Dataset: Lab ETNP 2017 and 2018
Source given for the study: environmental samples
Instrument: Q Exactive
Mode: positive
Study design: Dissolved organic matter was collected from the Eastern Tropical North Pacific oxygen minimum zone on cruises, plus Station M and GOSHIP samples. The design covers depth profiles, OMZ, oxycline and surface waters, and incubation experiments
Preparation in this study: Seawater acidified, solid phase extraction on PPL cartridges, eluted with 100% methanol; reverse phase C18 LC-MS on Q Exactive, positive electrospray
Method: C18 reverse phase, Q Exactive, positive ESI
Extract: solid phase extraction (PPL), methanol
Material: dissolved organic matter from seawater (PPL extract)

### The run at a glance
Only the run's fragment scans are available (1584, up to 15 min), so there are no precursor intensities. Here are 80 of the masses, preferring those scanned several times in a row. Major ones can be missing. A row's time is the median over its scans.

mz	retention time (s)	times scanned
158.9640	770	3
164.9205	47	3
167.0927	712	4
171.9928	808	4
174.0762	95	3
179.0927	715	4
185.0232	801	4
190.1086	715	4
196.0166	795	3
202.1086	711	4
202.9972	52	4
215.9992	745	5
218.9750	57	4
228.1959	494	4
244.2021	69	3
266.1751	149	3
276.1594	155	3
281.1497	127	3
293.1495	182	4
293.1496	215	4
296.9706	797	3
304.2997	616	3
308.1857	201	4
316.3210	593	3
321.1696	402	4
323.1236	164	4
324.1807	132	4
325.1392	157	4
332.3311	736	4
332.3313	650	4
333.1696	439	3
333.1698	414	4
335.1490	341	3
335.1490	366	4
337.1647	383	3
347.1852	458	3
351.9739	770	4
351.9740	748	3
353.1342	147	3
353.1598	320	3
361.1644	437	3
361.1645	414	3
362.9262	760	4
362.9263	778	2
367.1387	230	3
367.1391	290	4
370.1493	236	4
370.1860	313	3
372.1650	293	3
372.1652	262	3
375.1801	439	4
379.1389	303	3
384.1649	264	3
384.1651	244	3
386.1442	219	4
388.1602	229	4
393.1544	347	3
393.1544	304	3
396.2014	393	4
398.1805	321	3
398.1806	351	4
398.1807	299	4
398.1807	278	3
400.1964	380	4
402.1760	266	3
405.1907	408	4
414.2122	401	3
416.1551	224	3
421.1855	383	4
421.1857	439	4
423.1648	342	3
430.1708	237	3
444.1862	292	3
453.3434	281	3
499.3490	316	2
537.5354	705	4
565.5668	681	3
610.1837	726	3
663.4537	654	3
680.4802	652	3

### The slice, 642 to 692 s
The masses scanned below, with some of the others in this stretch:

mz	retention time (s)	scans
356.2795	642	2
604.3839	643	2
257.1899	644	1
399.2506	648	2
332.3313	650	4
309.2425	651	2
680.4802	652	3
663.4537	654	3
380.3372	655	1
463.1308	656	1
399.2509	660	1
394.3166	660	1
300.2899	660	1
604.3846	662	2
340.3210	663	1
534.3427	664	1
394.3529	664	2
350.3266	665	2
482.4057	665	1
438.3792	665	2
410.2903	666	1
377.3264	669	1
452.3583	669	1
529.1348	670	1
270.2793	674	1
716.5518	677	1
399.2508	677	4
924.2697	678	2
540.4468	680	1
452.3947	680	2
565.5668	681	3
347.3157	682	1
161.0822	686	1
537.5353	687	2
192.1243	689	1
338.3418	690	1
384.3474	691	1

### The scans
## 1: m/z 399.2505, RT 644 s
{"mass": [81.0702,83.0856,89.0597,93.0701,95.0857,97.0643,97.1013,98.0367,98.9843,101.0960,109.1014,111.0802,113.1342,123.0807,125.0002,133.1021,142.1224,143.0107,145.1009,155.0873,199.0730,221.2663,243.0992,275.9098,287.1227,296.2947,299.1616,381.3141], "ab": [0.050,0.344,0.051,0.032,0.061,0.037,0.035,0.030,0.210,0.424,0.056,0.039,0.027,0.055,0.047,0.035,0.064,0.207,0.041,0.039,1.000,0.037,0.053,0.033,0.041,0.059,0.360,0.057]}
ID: Formula C18H39O7P, ion [M+H]+. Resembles Tri(butoxyethyl)phosphate (O(CCCC)CCOP(=O)(OCCOCCCC)OCCOCCCC) but not peak for peak; possibly an isomer. Class: Organic phosphoric acids and derivatives.
Peaks: 83.0856 = C6H11+ | 98.9843 = H4O4P+ | 101.0960 = C6H13O+ | 125.0002 = C2H6O4P+ | 143.0107 = C2H8O5P+ | 199.0730 = C6H16O5P+ | 243.0992 = C8H20O6P+ (C10H20O lost) | 299.1616 = C12H28O6P+ (C6H12O lost)

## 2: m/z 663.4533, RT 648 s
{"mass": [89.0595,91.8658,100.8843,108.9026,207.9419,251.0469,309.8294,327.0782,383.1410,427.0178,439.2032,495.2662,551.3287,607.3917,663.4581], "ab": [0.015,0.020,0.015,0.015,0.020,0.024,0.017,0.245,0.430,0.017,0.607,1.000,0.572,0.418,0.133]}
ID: [M+H]+ of Tris(2,4-di-tert-butylphenyl)phosphate (C42H63O4P); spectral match. CC(C)(C)c1ccc(OP(=O)(Oc2ccc(C(C)(C)C)cc2C(C)(C)C)Oc2ccc(C(C)(C)C)cc2C(C)(C)C)c(C(C)(C)C)c1. (Organic phosphoric acids and derivatives).
Peaks: 383.1410 = C22H24O4P+ | 439.2032 = C26H32O4P+ | 495.2662 = C30H40O4P+ (C12H24 lost) | 551.3287 = C34H48O4P+ (C8H16 lost) | 607.3917 = C38H56O4P+ (C4H8 lost) | 663.4581 = C42H64O4P+ precursor

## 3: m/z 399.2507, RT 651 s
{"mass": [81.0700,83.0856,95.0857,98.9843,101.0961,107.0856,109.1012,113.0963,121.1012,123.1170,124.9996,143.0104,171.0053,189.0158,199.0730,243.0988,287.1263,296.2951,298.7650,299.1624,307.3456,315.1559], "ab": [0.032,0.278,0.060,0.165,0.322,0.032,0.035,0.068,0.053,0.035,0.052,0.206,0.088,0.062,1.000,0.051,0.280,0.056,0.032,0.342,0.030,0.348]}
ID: Formula C18H39O7P, ion [M+H]+. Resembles Tri(butoxyethyl)phosphate (CCCCOCCOP(=O)(OCCOCCCC)OCCOCCCC) but not peak for peak; possibly an isomer. Class: Organic phosphoric acids and derivatives.
Peaks: 83.0856 = C6H11+ | 98.9843 = H4O4P+ | 101.0961 = C6H13O+ | 124.9996 = C2H6O4P+ | 143.0104 = C2H8O5P+ | 199.0730 = C6H16O5P+ | 243.0988 = C8H20O6P+ (C10H20O lost) | 299.1624 = C12H28O6P+ (C6H12O lost)

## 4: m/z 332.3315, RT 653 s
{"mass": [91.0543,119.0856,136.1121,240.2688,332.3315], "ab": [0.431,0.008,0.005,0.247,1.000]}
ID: [M]+ of C23H42N: Benzyl-dimethyl-tetradecylammonium, CCCCCCCCCCCCCC[N+](C)(C)Cc1ccccc1, or an isomer much like it. Likely class: Benzene and substituted derivatives.
Peaks: 91.0543 = C7H7+ | 240.2688 = C16H34N+ (C7H8 lost) | 332.3315 = C23H42N+ precursor

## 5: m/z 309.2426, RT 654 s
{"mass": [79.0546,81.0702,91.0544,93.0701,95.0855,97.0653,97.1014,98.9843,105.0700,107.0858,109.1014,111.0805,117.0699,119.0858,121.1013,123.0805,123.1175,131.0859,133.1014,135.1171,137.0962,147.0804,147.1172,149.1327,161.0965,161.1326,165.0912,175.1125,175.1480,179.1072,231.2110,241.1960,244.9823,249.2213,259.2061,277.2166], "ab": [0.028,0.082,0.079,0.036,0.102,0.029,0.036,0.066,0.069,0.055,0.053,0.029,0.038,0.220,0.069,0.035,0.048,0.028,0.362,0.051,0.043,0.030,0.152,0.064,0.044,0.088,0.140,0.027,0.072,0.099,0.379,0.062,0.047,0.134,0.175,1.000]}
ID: The ion is C19H33O3+.
Peaks: 81.0702 = C6H9+ | 91.0544 = C7H7+ | 95.0855 = C7H11+ | 105.0700 = C8H9+ | 107.0858 = C8H11+ | 109.1014 = C8H13+ | 119.0858 = C9H11+ (C10H22O3 lost) | 121.1013 = C9H13+ (C10H20O3 lost) | 123.1175 = C9H15+ (C10H18O3 lost) | 133.1014 = C10H13+ (C9H20O3 lost) | 135.1171 = C10H15+ (C9H18O3 lost) | 137.0962 = C9H13O+ (C10H20O2 lost) | 147.1172 = C11H15+ (C8H18O3 lost) | 149.1327 = C11H17+ (C8H16O3 lost) | 161.0965 = C11H13O+ | 161.1326 = C12H17+ (C7H16O3 lost) | 165.0912 = C10H13O2+ (C9H20O lost) | 175.1480 = C13H19+ (C6H14O3 lost) | 179.1072 = C11H15O2+ (C8H18O lost) | 231.2110 = C17H27+ (C2H6O3 lost) | 241.1960 = C18H25+ | 249.2213 = C17H29O+ (C2H4O2 lost) | 259.2061 = C18H27O+ | 277.2166 = C18H29O2+ (CH4O lost)

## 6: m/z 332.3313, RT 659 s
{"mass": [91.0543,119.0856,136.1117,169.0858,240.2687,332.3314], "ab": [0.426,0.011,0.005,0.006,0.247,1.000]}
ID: The ion is C23H42N+. Likely class: Benzene and substituted derivatives.
Peaks: 91.0543 = C7H7+ | 240.2687 = C16H34N+ (C7H8 lost) | 332.3314 = C23H42N+ precursor

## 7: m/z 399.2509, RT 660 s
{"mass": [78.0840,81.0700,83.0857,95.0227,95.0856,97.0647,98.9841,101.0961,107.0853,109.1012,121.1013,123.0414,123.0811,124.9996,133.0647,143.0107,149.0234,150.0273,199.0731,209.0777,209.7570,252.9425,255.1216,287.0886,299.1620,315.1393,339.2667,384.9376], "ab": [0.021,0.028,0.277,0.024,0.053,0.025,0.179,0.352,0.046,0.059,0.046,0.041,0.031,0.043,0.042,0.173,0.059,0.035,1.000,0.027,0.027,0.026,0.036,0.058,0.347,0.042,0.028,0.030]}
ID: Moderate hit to Tri(butoxyethyl)phosphate, CCCCOCCOP(=O)(OCCOCCCC)OCCOCCCC; C18H39O7P as [M+H]+. The formula is firmer than the structure. Class: Organic acids and derivatives > Organic phosphoric acids and derivatives.
Peaks: 83.0857 = C6H11+ | 98.9841 = H4O4P+ | 101.0961 = C6H13O+ | 124.9996 = C2H6O4P+ | 143.0107 = C2H8O5P+ | 199.0731 = C6H16O5P+ | 299.1620 = C12H28O6P+ (C6H12O lost)

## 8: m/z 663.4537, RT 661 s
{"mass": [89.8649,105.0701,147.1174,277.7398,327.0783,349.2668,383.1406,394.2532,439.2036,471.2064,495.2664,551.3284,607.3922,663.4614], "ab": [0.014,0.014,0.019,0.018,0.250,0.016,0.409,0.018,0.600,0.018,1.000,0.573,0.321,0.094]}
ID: [M+H]+ of Tris(2,4-di-tert-butylphenyl)phosphate (C42H63O4P); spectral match. CC(C)(C)c1ccc(OP(=O)(Oc2ccc(C(C)(C)C)cc2C(C)(C)C)Oc2ccc(C(C)(C)C)cc2C(C)(C)C)c(C(C)(C)C)c1. (Organic acids and derivatives / Organic phosphoric acids and derivatives).
Peaks: 383.1406 = C22H24O4P+ | 439.2036 = C26H32O4P+ | 495.2664 = C30H40O4P+ (C12H24 lost) | 551.3284 = C34H48O4P+ (C8H16 lost) | 607.3922 = C38H56O4P+ (C4H8 lost) | 663.4614 = C42H64O4P+ precursor

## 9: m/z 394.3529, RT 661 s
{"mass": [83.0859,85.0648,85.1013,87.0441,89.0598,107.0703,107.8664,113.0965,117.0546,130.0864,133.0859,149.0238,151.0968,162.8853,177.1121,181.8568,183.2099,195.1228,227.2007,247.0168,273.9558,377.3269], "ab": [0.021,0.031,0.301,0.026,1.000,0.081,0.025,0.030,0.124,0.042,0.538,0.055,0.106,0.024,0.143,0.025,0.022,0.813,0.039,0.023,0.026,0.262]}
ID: C21H48NO5+; most likely C21H44O5 as [M+NH4]+. No structure assigned. Likely class: Organooxygen compounds.
Peaks: 85.1013 = C6H13+ | 107.0703 = C4H11O3+ | 117.0546 = C5H9O3+ | 151.0968 = C6H15O4+ | 195.1228 = C8H19O5+ (C13H29N lost) | 377.3269 = C21H45O5+ (NH3 lost)
Possible structures for C21H44O5 [M+NH4]+ (probability): 0.13 2-[2-[2-(2-tridecoxyethoxy)ethoxy]ethoxy]ethanol, CCCCCCCCCCCCCOCCOCCOCCOCCO | 0.06 2-[2-[2-(2-tridecan-7-yloxyethoxy)ethoxy]ethoxy]ethanol, CCCCCCC(CCCCCC)OCCOCCOCCOCCO | 0.04 CCCCCCCCCCCC(C)OCCOCCOCCOCCO (in silico) | 0.77 none of these

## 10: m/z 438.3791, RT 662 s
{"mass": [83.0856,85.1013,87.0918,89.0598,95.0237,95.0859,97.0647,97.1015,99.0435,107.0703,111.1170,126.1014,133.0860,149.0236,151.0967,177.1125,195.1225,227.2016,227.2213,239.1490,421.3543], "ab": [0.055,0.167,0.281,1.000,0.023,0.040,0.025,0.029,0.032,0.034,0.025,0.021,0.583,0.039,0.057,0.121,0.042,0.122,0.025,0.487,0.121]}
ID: C23H52NO6+; most likely C23H48O6 as [M+NH4]+. No structure assigned. Likely class: Organooxygen compounds.
Peaks: 83.0856 = C6H11+ | 85.1013 = C6H13+ | 151.0967 = C6H15O4+ | 195.1225 = C8H19O5+ | 227.2016 = C14H27O2+ | 239.1490 = C10H23O6+ (C13H29N lost)
Possible structures for C23H48O6 [M+NH4]+ (probability): 0.44 2-[2-[2-[2-(2-tridecoxyethoxy)ethoxy]ethoxy]ethoxy]ethanol, CCCCCCCCCCCCCOCCOCCOCCOCCOCCO | 0.56 none of these

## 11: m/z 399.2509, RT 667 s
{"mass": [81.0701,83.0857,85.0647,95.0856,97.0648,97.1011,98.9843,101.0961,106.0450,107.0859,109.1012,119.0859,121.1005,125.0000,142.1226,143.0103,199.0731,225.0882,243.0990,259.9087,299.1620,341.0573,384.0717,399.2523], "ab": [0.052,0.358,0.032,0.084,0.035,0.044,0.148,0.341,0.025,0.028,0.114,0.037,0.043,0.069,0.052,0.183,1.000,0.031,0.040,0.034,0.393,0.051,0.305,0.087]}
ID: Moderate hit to Tri(butoxyethyl)phosphate, C(CCC)OCCOP(=O)(OCCOCCCC)OCCOCCCC; C18H39O7P as [M+H]+. The formula is firmer than the structure. (Organic acids and derivatives > Organic phosphoric acids and derivatives).
Peaks: 83.0857 = C6H11+ | 98.9843 = H4O4P+ | 101.0961 = C6H13O+ | 125.0000 = C2H6O4P+ | 143.0103 = C2H8O5P+ | 199.0731 = C6H16O5P+ | 225.0882 = C8H18O5P+ (C10H22O2 lost) | 243.0990 = C8H20O6P+ (C10H20O lost) | 299.1620 = C12H28O6P+ (C6H12O lost) | 399.2523 = C18H40O7P+ precursor

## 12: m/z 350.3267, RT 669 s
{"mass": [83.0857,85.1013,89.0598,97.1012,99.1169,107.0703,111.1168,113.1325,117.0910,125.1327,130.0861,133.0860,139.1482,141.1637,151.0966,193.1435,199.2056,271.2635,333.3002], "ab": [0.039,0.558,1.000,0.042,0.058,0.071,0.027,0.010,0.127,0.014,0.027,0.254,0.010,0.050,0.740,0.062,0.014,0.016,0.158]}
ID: C19H44NO4+; most likely C19H40O4 as [M+NH4]+. No structure assigned. Likely class: Organooxygen compounds.
Peaks: 85.1013 = C6H13+ | 97.1012 = C7H13+ | 99.1169 = C7H15+ | 107.0703 = C4H11O3+ | 117.0910 = C6H13O2+ | 141.1637 = C10H21+ | 151.0966 = C6H15O4+ (C13H29N lost) | 193.1435 = C9H21O4+ (C10H23N lost) | 333.3002 = C19H41O4+ (NH3 lost)
Possible structures for C19H40O4 [M+NH4]+ (probability): 0.46 2-[2-(2-tridecoxyethoxy)ethoxy]ethanol, CCCCCCCCCCCCCOCCOCCOCCO | 0.05 2-[2-[2-(11-methyldodecoxy)ethoxy]ethoxy]ethanol, CC(C)CCCCCCCCCCOCCOCCOCCO | 0.03 CCCCCCCCCCCCOCCCOCCOCCO (in silico) | 0.46 none of these

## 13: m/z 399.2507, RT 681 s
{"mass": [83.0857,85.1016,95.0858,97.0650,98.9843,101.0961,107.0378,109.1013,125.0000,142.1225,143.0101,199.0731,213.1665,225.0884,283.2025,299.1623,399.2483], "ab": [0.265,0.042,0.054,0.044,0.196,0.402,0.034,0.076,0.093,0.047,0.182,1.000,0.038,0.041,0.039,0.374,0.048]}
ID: [M+H]+ of C18H39O7P. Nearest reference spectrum Tri(butoxyethyl)phosphate, CCCCOCCOP(=O)(OCCOCCCC)OCCOCCCC; the fit is partial, so an isomer is as likely. (Organic phosphoric acids and derivatives).
Peaks: 83.0857 = C6H11+ | 98.9843 = H4O4P+ | 101.0961 = C6H13O+ | 125.0000 = C2H6O4P+ | 143.0101 = C2H8O5P+ | 199.0731 = C6H16O5P+ | 225.0884 = C8H18O5P+ (C10H22O2 lost) | 299.1623 = C12H28O6P+ (C6H12O lost) | 399.2483 = C18H40O7P+ precursor

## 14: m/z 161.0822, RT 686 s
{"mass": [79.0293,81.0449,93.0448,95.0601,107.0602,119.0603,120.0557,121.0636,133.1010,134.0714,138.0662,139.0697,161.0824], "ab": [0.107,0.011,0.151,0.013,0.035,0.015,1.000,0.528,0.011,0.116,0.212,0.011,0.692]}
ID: The ion is C8H9N4+.
Peaks: 79.0293 = C4H3N2+ (C4H6N2 lost) | 93.0448 = C5H5N2+ (C3H4N2 lost) | 120.0557 = C6H6N3+ (C2H3N lost) | 121.0636 = C6H7N3+• | 134.0714 = C7H8N3+ (HCN lost) | 161.0824 = C8H9N4+ precursor

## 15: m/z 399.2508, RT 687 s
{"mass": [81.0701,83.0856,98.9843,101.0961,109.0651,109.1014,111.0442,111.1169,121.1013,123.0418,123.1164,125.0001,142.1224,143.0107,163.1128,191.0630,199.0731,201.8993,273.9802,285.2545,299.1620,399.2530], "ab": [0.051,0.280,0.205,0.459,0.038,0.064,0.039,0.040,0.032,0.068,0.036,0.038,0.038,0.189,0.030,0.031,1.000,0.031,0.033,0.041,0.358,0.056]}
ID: Formula C18H39O7P, ion [M+H]+. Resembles Tri(butoxyethyl)phosphate (CCCCOCCOP(=O)(OCCOCCCC)OCCOCCCC) but not peak for peak; possibly an isomer. Compound class: Organic phosphoric acids and derivatives.
Peaks: 83.0856 = C6H11+ | 98.9843 = H4O4P+ | 101.0961 = C6H13O+ | 125.0001 = C2H6O4P+ | 143.0107 = C2H8O5P+ | 199.0731 = C6H16O5P+ | 299.1620 = C12H28O6P+ (C6H12O lost) | 399.2530 = C18H40O7P+ precursor

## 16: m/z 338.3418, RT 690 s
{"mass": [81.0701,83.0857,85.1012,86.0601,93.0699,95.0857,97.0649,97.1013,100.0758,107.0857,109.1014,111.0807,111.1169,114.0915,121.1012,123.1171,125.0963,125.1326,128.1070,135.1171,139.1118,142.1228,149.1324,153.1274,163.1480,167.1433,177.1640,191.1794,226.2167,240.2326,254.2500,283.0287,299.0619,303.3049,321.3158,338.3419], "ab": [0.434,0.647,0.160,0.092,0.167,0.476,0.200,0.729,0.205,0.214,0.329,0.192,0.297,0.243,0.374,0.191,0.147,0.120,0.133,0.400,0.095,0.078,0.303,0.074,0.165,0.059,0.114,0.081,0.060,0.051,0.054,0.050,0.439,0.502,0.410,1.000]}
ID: The ion is C22H44NO+. Likely class: Fatty Acyls.
Peaks: 81.0701 = C6H9+ | 83.0857 = C6H11+ | 85.1012 = C6H13+ | 86.0601 = C4H8NO+ | 93.0699 = C7H9+ | 95.0857 = C7H11+ | 97.0649 = C6H9O+ | 97.1013 = C7H13+ | 100.0758 = C5H10NO+ | 107.0857 = C8H11+ | 109.1014 = C8H13+ | 111.0807 = C7H11O+ | 111.1169 = C8H15+ | 114.0915 = C6H12NO+ | 121.1012 = C9H13+ | 123.1171 = C9H15+ | 125.0963 = C8H13O+ | 125.1326 = C9H17+ | 128.1070 = C7H14NO+ | 135.1171 = C10H15+ | 139.1118 = C9H15O+ (C13H29N lost) | 142.1228 = C8H16NO+ (C14H28 lost) | 149.1324 = C11H17+ | 153.1274 = C10H17O+ (C12H27N lost) | 163.1480 = C12H19+ | 167.1433 = C11H19O+ (C11H25N lost) | 177.1640 = C13H21+ | 226.2167 = C14H28NO+ (C8H16 lost) | 240.2326 = C15H30NO+ (C7H14 lost) | 303.3049 = C22H39+ (H2O + NH3 lost) | 321.3158 = C22H41O+ (NH3 lost) | 338.3419 = C22H44NO+ precursor

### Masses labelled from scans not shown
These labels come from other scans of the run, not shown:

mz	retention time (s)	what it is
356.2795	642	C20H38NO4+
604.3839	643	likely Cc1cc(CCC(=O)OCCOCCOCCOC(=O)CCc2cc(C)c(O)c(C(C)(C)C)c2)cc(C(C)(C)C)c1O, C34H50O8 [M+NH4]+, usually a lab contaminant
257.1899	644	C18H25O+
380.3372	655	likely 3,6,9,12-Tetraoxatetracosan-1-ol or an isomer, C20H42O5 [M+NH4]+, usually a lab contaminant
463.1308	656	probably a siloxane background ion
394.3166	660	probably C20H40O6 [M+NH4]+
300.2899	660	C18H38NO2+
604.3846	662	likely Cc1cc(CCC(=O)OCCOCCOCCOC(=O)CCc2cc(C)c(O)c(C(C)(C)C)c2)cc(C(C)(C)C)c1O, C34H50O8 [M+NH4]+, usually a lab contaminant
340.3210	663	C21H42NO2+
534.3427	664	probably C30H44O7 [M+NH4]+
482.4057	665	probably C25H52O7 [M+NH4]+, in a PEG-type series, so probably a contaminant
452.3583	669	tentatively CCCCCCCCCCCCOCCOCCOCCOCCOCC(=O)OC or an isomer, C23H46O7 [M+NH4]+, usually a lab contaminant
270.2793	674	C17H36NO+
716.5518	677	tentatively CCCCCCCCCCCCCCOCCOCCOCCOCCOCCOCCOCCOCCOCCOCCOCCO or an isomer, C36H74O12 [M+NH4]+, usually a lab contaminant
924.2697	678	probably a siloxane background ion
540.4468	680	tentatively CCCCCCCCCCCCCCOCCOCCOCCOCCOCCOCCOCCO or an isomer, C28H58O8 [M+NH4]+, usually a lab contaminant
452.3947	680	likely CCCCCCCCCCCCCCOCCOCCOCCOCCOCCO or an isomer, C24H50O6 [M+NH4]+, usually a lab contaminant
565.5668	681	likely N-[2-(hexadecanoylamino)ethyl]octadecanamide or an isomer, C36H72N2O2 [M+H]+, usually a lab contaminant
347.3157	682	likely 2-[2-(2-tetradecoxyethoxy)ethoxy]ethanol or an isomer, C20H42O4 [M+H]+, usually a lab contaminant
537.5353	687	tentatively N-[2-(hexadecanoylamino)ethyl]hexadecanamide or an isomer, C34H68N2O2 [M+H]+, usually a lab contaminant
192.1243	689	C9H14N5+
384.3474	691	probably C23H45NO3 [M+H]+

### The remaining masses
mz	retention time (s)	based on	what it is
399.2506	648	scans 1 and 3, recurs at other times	tentatively Tri(butoxyethyl)phosphate or an isomer, C18H39O7P [M+H]+, usually a lab contaminant (perhaps background, or a peak's tail)
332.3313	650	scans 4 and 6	Benzyl-dimethyl-tetradecylammonium or an isomer, C23H42N [M]+, usually a lab contaminant
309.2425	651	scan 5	C19H33O3+
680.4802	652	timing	probably [M+NH4]+ of the molecule that gives 663.4537 (putatively Tris(2,4-di-tert-butylphenyl)phosphate), usually a lab contaminant
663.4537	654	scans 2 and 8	putatively Tris(2,4-di-tert-butylphenyl)phosphate, C42H63O4P [M+H]+, usually a lab contaminant
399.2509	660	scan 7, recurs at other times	tentatively Tri(butoxyethyl)phosphate or an isomer, C18H39O7P [M+H]+, usually a lab contaminant (perhaps background, or a peak's tail)
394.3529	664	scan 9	probably C21H44O5 [M+NH4]+, in a PEG-type series, so probably a contaminant
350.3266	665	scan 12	probably C19H40O4 [M+NH4]+, in a PEG-type series, so probably a contaminant
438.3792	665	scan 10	probably C23H48O6 [M+NH4]+, in a PEG-type series, so probably a contaminant
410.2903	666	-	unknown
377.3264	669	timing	probably [M+H]+ of the molecule that gives 394.3529 (C21H44O5), in a PEG-type series, so probably a contaminant
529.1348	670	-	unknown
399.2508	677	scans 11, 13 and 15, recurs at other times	tentatively Tri(butoxyethyl)phosphate or an isomer, C18H39O7P [M+H]+, usually a lab contaminant (perhaps background, or a peak's tail)
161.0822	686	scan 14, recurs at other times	C8H9N4+ (perhaps background, or a peak's tail)
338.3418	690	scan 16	C22H44NO+

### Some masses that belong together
- At 654 s, 2 masses probably come from one molecule, putatively Tris(2,4-di-tert-butylphenyl)phosphate (C42H63O4P), usually a lab contaminant: 663.4537 [M+H]+ and 680.4802 [M+NH4]+.
- At 664 s, 2 masses probably come from one molecule, C21H44O5, in a PEG-type series, so probably a contaminant: 394.3529 [M+NH4]+ and 377.3264 [M+H]+.